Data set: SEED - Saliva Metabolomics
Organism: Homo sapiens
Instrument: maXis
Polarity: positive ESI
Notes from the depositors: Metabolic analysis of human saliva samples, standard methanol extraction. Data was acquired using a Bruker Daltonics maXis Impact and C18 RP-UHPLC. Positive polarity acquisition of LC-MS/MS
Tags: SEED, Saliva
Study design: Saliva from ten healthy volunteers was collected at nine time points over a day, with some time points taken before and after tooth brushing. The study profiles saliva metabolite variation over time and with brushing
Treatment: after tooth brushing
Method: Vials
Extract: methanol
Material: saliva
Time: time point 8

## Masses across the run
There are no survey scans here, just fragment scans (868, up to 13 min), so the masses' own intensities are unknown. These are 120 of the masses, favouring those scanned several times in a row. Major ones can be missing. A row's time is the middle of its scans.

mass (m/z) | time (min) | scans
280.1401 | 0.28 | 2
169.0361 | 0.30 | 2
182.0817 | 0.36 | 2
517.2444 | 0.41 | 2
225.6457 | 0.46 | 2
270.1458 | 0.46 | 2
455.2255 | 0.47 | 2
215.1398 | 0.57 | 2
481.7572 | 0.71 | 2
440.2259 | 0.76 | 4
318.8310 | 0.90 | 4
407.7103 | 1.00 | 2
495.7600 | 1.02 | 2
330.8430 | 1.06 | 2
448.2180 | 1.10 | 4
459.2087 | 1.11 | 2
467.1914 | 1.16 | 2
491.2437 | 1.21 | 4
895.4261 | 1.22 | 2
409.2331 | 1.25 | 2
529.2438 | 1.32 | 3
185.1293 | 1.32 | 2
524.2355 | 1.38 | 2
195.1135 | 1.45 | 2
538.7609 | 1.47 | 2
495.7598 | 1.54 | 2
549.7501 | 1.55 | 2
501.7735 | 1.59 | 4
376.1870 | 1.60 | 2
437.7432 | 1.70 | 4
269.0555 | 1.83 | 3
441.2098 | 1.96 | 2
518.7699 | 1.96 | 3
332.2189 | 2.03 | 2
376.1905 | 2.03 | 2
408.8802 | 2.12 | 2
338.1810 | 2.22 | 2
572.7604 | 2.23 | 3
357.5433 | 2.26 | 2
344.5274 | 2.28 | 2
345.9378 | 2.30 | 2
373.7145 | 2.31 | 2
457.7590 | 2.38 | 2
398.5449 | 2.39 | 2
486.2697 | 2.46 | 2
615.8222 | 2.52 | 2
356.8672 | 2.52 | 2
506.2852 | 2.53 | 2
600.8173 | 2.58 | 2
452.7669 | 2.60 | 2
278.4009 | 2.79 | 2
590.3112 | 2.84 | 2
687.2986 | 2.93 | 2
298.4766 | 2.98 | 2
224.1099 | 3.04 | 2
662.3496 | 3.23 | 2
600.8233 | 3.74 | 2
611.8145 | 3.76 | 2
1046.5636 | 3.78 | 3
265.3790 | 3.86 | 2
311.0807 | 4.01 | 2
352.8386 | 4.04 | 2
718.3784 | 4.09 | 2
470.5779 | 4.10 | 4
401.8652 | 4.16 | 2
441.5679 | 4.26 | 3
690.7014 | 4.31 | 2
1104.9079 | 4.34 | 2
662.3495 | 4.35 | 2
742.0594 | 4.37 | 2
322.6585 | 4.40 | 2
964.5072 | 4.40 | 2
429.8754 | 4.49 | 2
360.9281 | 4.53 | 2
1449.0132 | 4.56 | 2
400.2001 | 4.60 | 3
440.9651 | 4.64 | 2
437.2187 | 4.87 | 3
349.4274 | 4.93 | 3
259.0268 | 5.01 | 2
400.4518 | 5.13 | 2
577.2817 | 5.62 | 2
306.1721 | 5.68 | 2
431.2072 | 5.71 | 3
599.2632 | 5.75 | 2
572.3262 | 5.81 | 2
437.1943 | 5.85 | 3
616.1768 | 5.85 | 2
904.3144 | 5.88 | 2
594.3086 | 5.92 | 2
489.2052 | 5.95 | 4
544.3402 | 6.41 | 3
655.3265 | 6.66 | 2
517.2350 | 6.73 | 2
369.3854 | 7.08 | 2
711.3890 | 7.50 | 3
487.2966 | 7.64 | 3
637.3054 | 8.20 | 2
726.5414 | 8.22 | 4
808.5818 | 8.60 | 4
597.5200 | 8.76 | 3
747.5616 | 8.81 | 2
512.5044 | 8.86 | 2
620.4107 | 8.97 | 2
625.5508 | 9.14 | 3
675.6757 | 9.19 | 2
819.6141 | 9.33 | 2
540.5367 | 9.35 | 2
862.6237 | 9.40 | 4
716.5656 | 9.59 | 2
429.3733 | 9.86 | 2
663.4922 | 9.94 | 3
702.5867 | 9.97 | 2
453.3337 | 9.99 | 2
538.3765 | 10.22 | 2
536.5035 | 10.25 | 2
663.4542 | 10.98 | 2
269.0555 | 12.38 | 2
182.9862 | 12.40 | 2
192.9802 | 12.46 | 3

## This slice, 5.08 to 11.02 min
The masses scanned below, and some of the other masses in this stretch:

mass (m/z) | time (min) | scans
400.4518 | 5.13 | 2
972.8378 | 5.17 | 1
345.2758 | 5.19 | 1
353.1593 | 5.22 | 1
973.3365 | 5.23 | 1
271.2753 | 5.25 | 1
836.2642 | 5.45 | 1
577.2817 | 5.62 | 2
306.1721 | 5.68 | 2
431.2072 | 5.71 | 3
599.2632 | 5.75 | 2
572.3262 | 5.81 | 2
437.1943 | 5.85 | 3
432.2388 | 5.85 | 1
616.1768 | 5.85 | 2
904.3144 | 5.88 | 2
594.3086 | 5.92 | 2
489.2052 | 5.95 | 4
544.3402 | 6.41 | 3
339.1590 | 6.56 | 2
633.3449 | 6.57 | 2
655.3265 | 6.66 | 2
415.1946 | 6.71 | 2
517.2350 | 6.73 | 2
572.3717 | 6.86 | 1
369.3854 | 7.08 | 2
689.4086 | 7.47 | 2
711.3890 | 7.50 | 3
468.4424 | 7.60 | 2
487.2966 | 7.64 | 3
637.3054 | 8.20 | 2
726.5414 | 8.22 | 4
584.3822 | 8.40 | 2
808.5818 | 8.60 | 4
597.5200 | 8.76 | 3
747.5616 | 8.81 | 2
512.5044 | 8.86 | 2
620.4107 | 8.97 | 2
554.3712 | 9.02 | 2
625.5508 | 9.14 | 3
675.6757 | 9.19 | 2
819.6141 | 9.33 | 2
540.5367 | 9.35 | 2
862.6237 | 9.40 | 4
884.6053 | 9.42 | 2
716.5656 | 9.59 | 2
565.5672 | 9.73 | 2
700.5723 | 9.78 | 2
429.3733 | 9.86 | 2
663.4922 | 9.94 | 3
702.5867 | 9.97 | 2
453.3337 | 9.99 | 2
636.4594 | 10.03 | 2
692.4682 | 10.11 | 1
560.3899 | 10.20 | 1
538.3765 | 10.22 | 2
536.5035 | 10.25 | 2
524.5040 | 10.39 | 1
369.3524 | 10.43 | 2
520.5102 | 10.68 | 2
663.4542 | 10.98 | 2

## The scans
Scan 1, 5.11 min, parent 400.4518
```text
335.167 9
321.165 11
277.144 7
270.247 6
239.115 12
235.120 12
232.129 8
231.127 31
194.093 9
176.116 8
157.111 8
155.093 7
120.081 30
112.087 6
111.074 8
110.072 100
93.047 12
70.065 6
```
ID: Small ions: 120.081 C8H10N+, 112.087 C5H10N3+, 70.065 C4H8N+. Formula: undetermined. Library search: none.

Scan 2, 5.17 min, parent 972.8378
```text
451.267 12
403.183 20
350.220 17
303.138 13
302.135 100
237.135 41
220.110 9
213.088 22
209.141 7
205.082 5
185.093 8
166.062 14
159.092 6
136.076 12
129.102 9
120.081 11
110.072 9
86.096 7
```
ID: Small ions: 120.081 C8H10N+, 86.096 C5H12N+. Formula: undetermined. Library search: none.

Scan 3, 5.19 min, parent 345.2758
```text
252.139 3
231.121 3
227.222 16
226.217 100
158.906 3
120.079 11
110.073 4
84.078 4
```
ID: [M+H]+ of C18H36N2O4; a weak lead is CCCCCCCCCCCC(=O)NCCN(CCO)CC(=O)O or something close to it. Confidence 0.63.
Peak assignments: 226.217 C14H28NO+

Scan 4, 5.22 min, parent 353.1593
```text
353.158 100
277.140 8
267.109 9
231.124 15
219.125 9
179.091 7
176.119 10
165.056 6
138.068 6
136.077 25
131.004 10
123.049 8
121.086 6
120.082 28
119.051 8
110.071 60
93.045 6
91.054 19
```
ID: Small ions: 120.082 C8H10N+, 110.071 C5H8N3+, 93.045 C5H5N2+, 91.054 C7H7+. Formula: undetermined. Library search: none.

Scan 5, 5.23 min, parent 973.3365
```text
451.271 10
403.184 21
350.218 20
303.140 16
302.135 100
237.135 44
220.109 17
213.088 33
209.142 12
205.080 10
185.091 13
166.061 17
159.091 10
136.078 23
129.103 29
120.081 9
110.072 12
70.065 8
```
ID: Small ions: 129.103 C6H13N2O+, 120.081 C8H10N+, 70.065 C4H8N+. Formula: undetermined. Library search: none.

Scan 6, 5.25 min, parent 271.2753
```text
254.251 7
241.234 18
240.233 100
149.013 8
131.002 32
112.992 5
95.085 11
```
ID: [M+H]+ of C16H34N2O; a weak lead is N-[3-(methylamino)propyl]dodecanamide, CCCCCCCCCCCC(=O)NCCCNC or something close to it. A better scan would help confirm this. Confidence 0.55.
Peak assignments: 95.085 C7H11+; 240.233 C15H30NO+

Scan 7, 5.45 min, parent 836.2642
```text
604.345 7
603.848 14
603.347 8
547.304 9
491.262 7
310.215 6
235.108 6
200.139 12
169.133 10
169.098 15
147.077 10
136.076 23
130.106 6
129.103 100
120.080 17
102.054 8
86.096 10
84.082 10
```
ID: Small ions: 147.077 C5H11N2O3+, 129.103 C6H13N2O+, 120.080 C8H10N+, 86.096 C5H12N+. Formula: undetermined. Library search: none.

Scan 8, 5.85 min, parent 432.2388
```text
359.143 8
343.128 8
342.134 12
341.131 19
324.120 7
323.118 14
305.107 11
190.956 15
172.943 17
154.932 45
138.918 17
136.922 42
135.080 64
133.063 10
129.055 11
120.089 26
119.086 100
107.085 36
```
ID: [M+NH4]+ of C24H30O6; a weak lead is Dimethyldibenzylidene sorbitol, Cc1ccc(C2OC3COC(c4ccc(C)c(C)c4)OC3C(C(O)CO)O2)cc1C or something close to it. Some main peaks are unassigned, so the spectrum may be mixed.

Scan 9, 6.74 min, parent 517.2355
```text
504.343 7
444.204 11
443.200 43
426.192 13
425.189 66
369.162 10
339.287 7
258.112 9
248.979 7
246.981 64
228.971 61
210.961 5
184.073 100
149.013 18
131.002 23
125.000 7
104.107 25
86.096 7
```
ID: Small ions: 104.107 C5H14NO+, 86.096 C5H12N+. Formula: undetermined. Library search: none.

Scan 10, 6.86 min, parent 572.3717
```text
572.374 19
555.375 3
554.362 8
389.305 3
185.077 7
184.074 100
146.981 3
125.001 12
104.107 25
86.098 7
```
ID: A weak lead: LPC 22:4, C30H54NO7P, [M+H]+. Confidence 0.53.
Peak assignments: 104.107 C5H14NO+; 125.001 C2H6O4P+; 184.074 C5H15NO4P+; 554.362 C30H53NO6P+; 572.374 C30H55NO7P+ (precursor)

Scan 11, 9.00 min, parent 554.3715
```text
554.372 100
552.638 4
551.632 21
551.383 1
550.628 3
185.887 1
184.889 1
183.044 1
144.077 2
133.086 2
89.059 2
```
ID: Small ions: 144.077 C5H10N3O2+, 133.086 C6H13O3+, 89.059 C4H9O2+. Formula: undetermined. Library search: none.

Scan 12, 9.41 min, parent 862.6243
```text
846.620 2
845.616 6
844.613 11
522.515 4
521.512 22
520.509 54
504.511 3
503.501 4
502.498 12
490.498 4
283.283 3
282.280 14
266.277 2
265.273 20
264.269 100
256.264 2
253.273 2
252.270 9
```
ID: Hex2Cer 18:1;O2/16:0, C46H87NO13, [M+H]+ (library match). Class: dihexosylceramide.
Peak assignments: 252.270 C17H34N+; 256.264 C16H34NO+; 264.269 C18H34N+; 282.280 C18H36NO+; 490.498 C33H64NO+; 502.498 C34H64NO+; 520.509 C34H66NO2+; 844.613 C46H86NO12+

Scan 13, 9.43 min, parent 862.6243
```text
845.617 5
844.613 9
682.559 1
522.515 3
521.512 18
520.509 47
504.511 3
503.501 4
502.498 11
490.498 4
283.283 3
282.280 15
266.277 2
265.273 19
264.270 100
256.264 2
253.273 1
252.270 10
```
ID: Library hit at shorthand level: Hex2Cer 18:1;O2/16:0 | C46H87NO13 | [M+H]+. Compound class: dihexosylceramide.
Peak assignments: 252.270 C17H34N+; 256.264 C16H34NO+; 264.270 C18H34N+; 282.280 C18H36NO+; 490.498 C33H64NO+; 502.498 C34H64NO+; 520.509 C34H66NO2+; 844.613 C46H86NO12+

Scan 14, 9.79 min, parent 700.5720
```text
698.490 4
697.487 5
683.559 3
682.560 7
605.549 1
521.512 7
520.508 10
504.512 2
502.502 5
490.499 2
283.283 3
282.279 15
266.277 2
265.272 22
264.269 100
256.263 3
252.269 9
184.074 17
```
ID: Fragments are those of a hexosylceramide. Mass fits HexCer 18:1;O2/16:0, C40H77NO8, as [M+H]+.
Peak assignments: 252.269 C17H34N+; 264.269 C18H34N+; 282.279 C18H36NO+; 502.502 C34H64NO+; 520.508 C34H66NO2+; 521.512 C38H65+; 682.560 C40H76NO7+

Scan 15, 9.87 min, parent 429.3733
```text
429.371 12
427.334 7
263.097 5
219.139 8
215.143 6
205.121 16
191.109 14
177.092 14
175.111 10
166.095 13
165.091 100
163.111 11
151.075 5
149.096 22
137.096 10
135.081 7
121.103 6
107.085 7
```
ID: The ion is C29H49O2+. Confidence 0.98. Likely class: Prenol lipids.
Peak assignments: 107.085 C8H11+; 135.081 C9H11O+; 137.096 C9H13O+; 149.096 C10H13O+; 151.075 C9H11O2+; 165.091 C10H13O2+; 177.092 C11H13O2+; 215.143 C15H19O+; 219.139 C14H19O2+; 429.371 C29H49O2+ (precursor)
Possible structures for C29H48O2 [M+H]+ (probability): Cc1c(C)c2c(c(C)c1O)CCC(C)(C=CCC(C)CCCC(C)CCCC(C)C)O2 (26%); other (74%)

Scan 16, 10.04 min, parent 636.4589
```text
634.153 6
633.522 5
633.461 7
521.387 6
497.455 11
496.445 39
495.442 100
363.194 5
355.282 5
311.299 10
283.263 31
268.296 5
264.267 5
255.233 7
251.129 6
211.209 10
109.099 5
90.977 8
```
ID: Level 3: PE 28:0 | C33H66NO8P | [M+H]+.
Peak assignments: 251.129 C14H19O4+; 255.233 C16H31O2+; 283.263 C18H35O2+; 363.194 C17H32O6P+; 495.442 C31H59O4+; 497.455 C31H61O4+

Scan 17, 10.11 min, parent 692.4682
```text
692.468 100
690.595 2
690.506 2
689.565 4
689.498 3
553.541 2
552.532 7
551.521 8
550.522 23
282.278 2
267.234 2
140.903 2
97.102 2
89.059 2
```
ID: Small ions: 97.102 C7H13+, 89.059 C4H9O2+. Formula: undetermined. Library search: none.

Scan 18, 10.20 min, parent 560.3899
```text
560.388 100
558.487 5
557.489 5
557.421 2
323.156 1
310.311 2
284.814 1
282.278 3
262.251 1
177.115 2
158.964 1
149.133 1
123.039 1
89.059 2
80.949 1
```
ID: Small ions: 149.133 C11H17+, 89.059 C4H9O2+. Formula: undetermined. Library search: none.

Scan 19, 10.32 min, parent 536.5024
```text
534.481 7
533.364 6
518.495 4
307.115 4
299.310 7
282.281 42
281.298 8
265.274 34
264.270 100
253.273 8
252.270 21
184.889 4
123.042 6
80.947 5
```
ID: Fragments are those of a ceramide. Mass fits Cer 18:1;O2/16:1, C34H65NO3, as [M+H]+.
Peak assignments: 252.270 C17H34N+; 264.270 C18H34N+; 282.281 C18H36NO+

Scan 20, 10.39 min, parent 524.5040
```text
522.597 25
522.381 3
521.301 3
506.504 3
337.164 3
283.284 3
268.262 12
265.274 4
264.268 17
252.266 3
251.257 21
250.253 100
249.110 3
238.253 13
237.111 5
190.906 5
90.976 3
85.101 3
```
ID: Best ion formula, uncertain: C33H66NO3+. The call may need more than this one scan. Confidence 0.63.
Peak assignments: 238.253 C16H32N+; 250.253 C17H32N+; 264.268 C18H34N+

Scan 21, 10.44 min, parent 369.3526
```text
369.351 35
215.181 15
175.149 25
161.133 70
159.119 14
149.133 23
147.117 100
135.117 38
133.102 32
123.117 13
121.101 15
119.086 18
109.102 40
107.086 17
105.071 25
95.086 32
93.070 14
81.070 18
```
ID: The ion is C27H45+. Confidence 1.00. Likely class: Steroids and steroid derivatives.
Peak assignments: 81.070 C6H9+; 93.070 C7H9+; 95.086 C7H11+; 105.071 C8H9+; 107.086 C8H11+; 109.102 C8H13+; 119.086 C9H11+; 121.101 C9H13+; 123.117 C9H15+; 133.102 C10H13+; 135.117 C10H15+; 147.117 C11H15+; 149.133 C11H17+; 161.133 C12H17+; 175.149 C13H19+; 369.351 C27H45+ (precursor)

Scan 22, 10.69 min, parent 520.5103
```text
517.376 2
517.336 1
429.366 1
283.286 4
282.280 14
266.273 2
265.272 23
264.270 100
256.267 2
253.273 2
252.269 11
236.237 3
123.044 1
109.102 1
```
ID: Level 3: Cer 18:1;O2/16:0 | C34H67NO3 | [M+H-H2O]+. Double-bond positions are not determined.
Peak assignments: 252.269 C17H34N+; 264.270 C18H34N+; 282.280 C18H36NO+

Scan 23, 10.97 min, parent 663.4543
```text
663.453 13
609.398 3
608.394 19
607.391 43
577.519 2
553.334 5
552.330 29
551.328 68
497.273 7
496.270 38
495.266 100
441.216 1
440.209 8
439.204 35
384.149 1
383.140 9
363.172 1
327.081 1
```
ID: Putatively Tris(2,4-di-tert-butylphenyl)phosphate (C42H63O4P, [M+H]+): CC(C)(C)c1ccc(OP(=O)(Oc2ccc(C(C)(C)C)cc2C(C)(C)C)Oc2ccc(C(C)(C)C)cc2C(C)(C)C)c(C(C)(C)C)c1. Belongs to Organic acids and derivatives / Organic phosphoric acids and derivatives.
Peak assignments: 383.140 C22H24O4P+; 439.204 C26H32O4P+; 495.266 C30H40O4P+; 551.328 C34H48O4P+; 607.391 C38H56O4P+; 663.453 C42H64O4P+ (precursor)

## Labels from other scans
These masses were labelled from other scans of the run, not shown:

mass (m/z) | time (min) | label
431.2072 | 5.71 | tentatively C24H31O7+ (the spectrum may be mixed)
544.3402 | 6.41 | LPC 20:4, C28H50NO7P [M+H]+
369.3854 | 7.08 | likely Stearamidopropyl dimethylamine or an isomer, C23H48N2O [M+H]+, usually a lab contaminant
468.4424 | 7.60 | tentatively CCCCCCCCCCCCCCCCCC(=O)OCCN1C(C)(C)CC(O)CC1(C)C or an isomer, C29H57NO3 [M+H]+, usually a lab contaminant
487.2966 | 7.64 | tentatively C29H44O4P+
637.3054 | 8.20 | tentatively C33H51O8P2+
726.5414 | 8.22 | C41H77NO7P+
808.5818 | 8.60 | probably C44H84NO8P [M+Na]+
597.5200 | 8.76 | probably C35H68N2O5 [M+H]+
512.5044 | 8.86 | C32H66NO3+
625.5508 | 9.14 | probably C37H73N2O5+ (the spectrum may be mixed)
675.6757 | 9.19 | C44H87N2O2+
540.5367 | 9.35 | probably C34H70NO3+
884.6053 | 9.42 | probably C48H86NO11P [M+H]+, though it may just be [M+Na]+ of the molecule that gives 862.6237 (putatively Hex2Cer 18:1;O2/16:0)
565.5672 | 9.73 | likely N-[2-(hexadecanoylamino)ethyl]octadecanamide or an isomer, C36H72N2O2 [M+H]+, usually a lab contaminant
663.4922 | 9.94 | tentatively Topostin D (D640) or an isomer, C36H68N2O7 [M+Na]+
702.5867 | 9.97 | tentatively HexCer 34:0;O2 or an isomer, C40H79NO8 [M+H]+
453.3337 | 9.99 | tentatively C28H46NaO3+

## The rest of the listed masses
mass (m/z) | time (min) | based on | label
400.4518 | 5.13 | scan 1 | unknown
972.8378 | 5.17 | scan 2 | unknown
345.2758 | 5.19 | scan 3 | tentatively CCCCCCCCCCCC(=O)NCCN(CCO)CC(=O)O or an isomer, C18H36N2O4 [M+H]+, usually a lab contaminant
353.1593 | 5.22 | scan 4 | unknown
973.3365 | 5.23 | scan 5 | unknown
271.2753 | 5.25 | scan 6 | tentatively N-[3-(methylamino)propyl]dodecanamide or an isomer, C16H34N2O [M+H]+, usually a lab contaminant
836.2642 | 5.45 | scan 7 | unknown
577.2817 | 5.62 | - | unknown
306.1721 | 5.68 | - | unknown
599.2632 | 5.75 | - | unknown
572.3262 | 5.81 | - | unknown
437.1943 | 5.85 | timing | probably [M+Na]+ of the molecule that gives 432.2388 (tentatively Dimethyldibenzylidene sorbitol or an isomer)
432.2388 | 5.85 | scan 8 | tentatively Dimethyldibenzylidene sorbitol or an isomer, C24H30O6 [M+NH4]+ (the spectrum may be mixed)
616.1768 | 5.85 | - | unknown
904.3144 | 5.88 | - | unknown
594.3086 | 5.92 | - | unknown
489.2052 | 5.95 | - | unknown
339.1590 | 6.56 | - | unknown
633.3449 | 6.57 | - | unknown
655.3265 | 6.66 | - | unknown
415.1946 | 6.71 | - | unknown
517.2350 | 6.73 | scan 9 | unknown
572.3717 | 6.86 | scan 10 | tentatively LPC 22:4, C30H54NO7P [M+H]+
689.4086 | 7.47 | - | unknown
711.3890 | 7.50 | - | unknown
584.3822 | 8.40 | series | probably an ethoxylated polymer, one of a series 44.026 Da apart in neutral mass
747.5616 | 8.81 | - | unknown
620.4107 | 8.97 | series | probably an ethoxylated polymer, one of a series 44.026 Da apart in neutral mass
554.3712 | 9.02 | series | probably an ethoxylated polymer, one of a series 44.026 Da apart in neutral mass
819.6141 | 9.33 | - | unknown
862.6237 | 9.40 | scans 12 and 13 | putatively Hex2Cer 18:1;O2/16:0, C46H87NO13 [M+H]+
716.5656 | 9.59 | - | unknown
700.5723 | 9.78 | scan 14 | HexCer 18:1;O2/16:0, C40H77NO8 [M+H]+
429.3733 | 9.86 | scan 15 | C29H49O2+
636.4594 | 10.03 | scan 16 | PE 28:0, C33H66NO8P [M+H]+
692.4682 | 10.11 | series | probably an ethoxylated polymer, one of a series 44.026 Da apart in neutral mass
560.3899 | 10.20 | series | probably an ethoxylated polymer, one of a series 44.026 Da apart in neutral mass
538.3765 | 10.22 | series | probably an ethoxylated polymer, one of a series 44.026 Da apart in neutral mass
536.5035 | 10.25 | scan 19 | Cer 18:1;O2/16:1, C34H65NO3 [M+H]+
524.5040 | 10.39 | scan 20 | tentatively C33H66NO3+
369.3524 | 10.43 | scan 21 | C27H45+
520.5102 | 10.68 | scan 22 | Cer 18:1;O2/16:0, C34H67NO3 [M+H-H2O]+
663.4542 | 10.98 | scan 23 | putatively Tris(2,4-di-tert-butylphenyl)phosphate, C42H63O4P [M+H]+, usually a lab contaminant

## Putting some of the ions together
- At 5.85 min, 2 masses probably come from one molecule, tentatively Dimethyldibenzylidene sorbitol or an isomer (C24H30O6): 432.2388 [M+NH4]+ and 437.1943 [M+Na]+.